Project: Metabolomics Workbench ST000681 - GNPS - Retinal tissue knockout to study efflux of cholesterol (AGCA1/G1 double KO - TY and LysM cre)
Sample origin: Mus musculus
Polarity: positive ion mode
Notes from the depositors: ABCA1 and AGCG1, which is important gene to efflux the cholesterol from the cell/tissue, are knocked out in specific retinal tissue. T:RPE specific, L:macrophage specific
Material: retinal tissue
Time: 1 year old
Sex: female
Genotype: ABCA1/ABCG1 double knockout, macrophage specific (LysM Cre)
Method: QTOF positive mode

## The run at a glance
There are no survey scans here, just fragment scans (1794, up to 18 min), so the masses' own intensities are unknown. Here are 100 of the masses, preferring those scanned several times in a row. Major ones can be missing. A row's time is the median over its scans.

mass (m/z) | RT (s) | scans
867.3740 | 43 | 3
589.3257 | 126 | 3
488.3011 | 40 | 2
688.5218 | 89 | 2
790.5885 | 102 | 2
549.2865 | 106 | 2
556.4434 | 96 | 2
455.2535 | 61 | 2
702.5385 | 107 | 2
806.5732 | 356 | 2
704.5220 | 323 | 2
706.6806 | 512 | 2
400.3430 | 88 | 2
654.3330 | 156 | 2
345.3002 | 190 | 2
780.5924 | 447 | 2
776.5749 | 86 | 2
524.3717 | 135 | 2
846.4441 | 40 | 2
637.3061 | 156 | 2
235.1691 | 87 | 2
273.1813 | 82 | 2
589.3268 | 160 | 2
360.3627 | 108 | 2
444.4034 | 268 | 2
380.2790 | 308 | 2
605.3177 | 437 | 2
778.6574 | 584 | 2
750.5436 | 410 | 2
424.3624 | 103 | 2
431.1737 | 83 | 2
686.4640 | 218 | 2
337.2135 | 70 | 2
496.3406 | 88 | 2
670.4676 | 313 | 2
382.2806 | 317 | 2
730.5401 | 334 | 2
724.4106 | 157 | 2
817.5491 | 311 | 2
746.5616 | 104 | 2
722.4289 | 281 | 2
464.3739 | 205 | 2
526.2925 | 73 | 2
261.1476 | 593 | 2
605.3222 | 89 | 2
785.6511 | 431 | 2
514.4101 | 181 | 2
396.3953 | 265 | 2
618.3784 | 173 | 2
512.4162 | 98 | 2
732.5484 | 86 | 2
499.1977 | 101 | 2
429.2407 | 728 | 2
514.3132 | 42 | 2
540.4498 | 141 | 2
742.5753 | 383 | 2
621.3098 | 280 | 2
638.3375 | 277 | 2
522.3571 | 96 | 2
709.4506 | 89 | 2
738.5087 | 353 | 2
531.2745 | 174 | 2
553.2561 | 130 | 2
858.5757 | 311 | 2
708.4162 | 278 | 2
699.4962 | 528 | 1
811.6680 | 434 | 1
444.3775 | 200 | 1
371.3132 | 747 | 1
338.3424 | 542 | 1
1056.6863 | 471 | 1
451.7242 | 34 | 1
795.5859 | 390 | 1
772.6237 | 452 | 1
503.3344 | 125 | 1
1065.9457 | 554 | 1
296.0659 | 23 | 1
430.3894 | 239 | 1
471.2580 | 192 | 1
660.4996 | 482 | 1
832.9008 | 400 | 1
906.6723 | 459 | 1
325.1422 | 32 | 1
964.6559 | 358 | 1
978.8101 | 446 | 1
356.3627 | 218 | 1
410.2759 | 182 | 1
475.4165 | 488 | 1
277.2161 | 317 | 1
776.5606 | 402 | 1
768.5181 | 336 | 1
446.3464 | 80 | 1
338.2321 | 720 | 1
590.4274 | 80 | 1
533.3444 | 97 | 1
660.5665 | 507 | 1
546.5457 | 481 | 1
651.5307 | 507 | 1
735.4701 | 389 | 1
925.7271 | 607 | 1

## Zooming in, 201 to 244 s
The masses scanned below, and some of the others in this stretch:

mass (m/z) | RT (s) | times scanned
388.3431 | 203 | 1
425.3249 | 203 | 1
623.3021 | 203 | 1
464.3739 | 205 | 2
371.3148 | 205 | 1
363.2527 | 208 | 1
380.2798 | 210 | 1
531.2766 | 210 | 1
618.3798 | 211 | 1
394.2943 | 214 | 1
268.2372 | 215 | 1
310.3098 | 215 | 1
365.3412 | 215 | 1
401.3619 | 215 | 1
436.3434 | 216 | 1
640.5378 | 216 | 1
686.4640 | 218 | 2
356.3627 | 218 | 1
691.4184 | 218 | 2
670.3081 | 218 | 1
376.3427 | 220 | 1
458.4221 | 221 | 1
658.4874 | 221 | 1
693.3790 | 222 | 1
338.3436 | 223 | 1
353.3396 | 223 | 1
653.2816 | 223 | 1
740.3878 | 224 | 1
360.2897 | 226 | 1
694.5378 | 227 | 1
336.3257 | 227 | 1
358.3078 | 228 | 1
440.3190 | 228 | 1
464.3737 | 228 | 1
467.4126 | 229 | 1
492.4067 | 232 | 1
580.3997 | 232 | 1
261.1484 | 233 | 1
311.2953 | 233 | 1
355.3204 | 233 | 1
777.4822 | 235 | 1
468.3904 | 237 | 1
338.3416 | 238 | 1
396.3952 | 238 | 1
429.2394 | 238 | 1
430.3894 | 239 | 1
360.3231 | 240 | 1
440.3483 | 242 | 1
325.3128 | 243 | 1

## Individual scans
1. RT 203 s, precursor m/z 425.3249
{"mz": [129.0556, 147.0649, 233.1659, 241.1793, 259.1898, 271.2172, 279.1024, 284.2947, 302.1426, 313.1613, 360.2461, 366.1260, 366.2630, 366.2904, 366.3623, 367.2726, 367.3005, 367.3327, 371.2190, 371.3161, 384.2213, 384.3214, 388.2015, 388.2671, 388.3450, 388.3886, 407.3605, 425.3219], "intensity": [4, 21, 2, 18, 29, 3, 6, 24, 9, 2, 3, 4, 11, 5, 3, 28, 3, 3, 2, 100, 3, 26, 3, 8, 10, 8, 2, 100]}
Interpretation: Formula candidates: C25H45O5+ 0.22.

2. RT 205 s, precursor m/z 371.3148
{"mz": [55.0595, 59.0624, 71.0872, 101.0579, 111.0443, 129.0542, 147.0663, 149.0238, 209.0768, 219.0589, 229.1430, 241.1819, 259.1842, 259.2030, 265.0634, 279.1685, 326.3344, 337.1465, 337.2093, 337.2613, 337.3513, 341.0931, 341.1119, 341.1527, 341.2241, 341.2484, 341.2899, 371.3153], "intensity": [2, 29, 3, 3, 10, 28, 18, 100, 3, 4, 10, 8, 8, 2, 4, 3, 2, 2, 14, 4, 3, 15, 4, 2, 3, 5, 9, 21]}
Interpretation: Ion formula probably C22H43O4+. A better scan would help confirm this.

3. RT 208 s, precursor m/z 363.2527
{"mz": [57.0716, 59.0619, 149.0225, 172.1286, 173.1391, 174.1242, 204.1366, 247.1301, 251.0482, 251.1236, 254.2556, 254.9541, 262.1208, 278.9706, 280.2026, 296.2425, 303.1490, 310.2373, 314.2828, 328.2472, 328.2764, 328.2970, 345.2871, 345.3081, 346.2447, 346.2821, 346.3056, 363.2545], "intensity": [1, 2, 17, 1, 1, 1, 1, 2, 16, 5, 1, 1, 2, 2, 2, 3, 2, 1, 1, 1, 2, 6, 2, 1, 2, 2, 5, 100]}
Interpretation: Tentatively Diheptyl phthalate, CCCCCCCOC(=O)c1ccccc1C(=O)OCCCCCCC or a related isomer (C22H34O4, [M+H]+).

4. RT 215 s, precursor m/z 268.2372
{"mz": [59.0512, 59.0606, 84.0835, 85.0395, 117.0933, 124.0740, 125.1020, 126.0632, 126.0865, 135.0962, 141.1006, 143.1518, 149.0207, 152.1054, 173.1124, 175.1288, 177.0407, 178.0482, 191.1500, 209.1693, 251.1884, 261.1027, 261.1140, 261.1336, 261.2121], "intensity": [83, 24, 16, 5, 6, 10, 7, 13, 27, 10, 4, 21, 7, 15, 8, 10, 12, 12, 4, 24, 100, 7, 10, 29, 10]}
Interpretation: Small ions: 85.0395 C3H5N2O+, 59.0606 C2H7N2+.

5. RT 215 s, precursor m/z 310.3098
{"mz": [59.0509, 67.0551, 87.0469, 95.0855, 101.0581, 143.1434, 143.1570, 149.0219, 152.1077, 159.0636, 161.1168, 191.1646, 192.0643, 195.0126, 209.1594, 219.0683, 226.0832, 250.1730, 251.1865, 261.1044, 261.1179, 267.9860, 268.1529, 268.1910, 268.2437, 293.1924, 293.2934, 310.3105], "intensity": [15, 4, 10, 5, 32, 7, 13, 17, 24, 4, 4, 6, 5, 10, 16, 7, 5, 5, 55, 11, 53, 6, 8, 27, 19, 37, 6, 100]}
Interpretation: Small ions: 143.1434 C9H19O+, 95.0855 C7H11+.

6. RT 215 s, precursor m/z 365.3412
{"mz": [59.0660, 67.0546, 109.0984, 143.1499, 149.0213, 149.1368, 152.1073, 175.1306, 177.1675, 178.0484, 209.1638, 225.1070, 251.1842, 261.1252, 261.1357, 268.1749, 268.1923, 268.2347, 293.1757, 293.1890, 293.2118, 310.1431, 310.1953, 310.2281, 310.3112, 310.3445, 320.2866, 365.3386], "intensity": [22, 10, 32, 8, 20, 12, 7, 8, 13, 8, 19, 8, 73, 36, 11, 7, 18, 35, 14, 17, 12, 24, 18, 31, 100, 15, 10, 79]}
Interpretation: Small ions: 152.1073 C9H14NO+, 67.0546 C5H7+.

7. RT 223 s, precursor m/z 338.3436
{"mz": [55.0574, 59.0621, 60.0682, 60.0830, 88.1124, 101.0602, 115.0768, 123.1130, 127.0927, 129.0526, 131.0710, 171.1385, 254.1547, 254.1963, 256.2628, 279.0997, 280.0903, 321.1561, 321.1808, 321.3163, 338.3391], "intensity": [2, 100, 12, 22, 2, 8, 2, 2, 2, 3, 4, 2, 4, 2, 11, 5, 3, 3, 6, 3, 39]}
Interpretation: Ion formula probably C22H44NO+. A better scan would help confirm this. Some main peaks are unassigned, so the spectrum may be mixed.

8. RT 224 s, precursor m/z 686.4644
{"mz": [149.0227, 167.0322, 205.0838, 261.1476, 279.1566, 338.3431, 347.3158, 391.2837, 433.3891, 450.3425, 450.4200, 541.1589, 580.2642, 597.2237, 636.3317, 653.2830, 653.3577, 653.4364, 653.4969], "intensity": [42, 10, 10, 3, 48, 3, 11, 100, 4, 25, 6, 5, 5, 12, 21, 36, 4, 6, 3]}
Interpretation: Ion formula probably C40H64NO8+. (p = 0.82). Likely class: Benzene and substituted derivatives. Another ion of the same compound would help confirm this.
Peaks: 450.3425 C23H48NO7+; 433.3891 C25H53O5+; 391.2837 C24H39O4+; 347.3158 C20H43O4+; 149.0227 C8H5O3+

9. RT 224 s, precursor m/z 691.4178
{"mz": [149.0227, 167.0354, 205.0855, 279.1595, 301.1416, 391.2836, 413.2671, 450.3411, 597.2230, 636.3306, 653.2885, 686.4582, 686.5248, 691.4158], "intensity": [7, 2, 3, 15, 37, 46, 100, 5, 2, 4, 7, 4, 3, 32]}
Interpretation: Ion C40H60NaO8+, likely [M+Na]+ of C40H60O8; structure open. (p = 0.84). Likely class: Benzene and substituted derivatives.
Peaks: 691.4158 C40H60NaO8+ (precursor); 391.2836 C24H39O4+; 301.1416 C16H22NaO4+; 279.1595 C16H23O4+; 149.0227 C8H5O3+

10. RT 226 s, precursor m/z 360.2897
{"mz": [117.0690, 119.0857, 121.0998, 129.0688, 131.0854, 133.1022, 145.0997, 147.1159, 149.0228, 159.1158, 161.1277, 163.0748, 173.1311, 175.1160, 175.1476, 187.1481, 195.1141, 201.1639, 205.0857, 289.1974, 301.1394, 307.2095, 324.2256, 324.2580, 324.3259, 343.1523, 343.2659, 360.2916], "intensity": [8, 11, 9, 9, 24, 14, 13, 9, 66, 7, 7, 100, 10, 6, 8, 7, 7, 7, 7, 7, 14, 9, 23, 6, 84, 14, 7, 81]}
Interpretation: Small ions: 147.1159 C11H15+, 131.0854 C10H11+, 119.0857 C9H11+, 117.0690 C9H9+.

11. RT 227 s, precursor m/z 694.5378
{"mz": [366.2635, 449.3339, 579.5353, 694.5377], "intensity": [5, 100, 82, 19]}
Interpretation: Ion formula probably C37H77NO8P+. A better scan would help confirm this.

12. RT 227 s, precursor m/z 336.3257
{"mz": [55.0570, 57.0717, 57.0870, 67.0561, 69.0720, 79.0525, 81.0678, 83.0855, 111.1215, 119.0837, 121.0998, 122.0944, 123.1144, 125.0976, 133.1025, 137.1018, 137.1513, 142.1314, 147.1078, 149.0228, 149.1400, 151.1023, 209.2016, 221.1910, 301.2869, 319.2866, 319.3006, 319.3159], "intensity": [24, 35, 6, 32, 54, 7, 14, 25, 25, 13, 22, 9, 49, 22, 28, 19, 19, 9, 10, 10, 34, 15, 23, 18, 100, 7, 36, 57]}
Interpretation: Neutral losses: H2O + NH3 to 301.2869. Small ions: 83.0855 C6H11+.

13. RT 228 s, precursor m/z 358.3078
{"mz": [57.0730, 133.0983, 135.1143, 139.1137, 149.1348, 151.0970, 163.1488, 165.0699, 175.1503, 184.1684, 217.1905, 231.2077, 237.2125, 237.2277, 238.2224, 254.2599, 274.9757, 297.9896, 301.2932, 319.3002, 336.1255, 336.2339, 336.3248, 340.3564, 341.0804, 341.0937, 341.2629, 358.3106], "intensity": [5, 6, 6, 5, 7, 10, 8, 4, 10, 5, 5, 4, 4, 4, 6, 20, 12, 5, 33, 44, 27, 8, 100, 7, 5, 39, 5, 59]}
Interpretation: Ion formula probably C22H41NNaO+. Another ion of the same compound would help confirm this.

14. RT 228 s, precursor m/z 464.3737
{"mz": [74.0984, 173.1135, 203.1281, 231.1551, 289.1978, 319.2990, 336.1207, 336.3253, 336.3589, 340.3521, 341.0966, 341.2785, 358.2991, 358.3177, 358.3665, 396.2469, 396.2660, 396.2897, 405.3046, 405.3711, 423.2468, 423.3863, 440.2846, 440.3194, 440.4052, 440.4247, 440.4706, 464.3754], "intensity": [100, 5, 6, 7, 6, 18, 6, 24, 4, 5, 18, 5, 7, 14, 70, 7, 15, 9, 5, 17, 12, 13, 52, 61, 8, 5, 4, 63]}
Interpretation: Composition C28H50NO4+; not identified further. A better scan would help confirm this. Some main peaks are unassigned, so the spectrum may be mixed.

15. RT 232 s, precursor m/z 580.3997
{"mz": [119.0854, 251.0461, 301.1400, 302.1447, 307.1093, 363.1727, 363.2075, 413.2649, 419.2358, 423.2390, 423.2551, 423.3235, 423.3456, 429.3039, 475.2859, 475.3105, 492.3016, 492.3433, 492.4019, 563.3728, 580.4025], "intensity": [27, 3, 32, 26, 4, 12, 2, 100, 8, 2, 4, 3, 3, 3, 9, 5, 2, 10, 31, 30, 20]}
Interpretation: Neutral losses: NH3 to 563.3728. Small ions: 119.0854 C9H11+.

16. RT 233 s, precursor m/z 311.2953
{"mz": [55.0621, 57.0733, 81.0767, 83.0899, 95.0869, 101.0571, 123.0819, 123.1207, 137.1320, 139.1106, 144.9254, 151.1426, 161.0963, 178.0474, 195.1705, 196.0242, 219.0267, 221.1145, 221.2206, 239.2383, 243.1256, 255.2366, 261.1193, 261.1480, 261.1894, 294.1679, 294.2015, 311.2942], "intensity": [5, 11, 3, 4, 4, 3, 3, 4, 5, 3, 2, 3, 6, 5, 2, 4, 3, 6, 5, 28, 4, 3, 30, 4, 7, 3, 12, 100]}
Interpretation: Composition C20H39O2+; not identified further. A better scan would help confirm this.

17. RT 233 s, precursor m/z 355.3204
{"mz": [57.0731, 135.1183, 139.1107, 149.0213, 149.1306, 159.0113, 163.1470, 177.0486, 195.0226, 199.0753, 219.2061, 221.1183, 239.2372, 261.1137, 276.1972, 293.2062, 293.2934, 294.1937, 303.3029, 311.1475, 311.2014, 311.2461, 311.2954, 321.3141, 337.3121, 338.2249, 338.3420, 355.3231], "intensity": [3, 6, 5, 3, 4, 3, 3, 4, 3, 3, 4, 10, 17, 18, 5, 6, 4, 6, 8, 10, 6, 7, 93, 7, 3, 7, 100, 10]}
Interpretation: Ion formula probably C22H43O3+.

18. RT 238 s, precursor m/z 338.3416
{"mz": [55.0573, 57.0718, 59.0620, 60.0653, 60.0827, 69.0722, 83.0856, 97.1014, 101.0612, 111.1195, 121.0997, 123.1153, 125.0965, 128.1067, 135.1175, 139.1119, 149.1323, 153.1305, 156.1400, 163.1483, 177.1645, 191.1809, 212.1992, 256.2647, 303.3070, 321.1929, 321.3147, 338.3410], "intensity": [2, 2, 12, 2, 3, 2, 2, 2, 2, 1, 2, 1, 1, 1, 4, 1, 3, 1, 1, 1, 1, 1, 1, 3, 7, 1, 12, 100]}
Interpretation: Composition C22H44NO+; not identified further. A better scan would help confirm this.

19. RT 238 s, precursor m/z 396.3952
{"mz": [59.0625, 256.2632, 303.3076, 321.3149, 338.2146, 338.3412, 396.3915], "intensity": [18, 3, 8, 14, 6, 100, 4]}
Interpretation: Formula candidates: C24H50N3O+ 0.15.

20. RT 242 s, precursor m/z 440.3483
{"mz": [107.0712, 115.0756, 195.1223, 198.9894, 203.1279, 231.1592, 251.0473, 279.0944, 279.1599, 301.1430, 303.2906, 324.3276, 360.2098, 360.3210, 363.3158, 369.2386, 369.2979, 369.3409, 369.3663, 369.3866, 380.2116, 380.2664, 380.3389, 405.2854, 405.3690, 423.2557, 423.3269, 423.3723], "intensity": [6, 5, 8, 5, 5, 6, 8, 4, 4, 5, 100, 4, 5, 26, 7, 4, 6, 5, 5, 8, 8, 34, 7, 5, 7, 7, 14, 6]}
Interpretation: Formula candidates: C24H46N3O4+ 0.15.

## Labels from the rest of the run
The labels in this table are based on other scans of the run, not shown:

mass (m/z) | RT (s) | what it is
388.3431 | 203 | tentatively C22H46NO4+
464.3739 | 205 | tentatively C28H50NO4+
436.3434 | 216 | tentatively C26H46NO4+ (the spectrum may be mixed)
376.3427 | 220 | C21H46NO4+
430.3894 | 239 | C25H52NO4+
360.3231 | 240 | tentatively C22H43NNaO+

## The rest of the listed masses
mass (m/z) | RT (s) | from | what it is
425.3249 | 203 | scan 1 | not assigned
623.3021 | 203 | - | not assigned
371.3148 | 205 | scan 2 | tentatively C22H43O4+
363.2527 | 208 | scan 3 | tentatively Diheptyl phthalate or an isomer, C22H34O4 [M+H]+, usually a lab contaminant
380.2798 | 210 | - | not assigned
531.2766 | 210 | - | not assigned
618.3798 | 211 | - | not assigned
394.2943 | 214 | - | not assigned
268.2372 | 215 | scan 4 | not assigned
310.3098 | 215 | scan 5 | not assigned
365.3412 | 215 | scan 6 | not assigned
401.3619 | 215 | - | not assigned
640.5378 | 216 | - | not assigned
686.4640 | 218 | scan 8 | tentatively C40H64NO8+
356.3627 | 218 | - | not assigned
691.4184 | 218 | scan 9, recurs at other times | probably C40H60O8 [M+Na]+ (perhaps background, or a peak's tail)
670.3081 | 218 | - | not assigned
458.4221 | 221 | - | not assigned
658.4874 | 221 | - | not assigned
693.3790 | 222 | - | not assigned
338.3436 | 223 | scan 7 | tentatively C22H44NO+ (the spectrum may be mixed)
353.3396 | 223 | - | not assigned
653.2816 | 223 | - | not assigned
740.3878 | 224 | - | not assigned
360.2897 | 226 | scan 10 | not assigned
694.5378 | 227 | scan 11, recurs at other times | tentatively C37H77NO8P+ (perhaps background, or a peak's tail)
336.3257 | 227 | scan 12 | not assigned
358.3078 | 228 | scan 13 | tentatively C22H41NNaO+
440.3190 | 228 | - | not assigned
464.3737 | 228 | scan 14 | probably C28H50NO4+ (the spectrum may be mixed)
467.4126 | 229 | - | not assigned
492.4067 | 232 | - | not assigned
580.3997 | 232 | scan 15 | not assigned
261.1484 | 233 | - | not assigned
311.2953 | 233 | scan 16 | probably C20H39O2+
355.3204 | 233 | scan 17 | tentatively C22H43O3+
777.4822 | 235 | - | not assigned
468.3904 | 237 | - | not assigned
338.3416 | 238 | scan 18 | probably C22H44NO+
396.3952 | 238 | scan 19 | not assigned
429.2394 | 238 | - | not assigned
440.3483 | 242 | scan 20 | not assigned
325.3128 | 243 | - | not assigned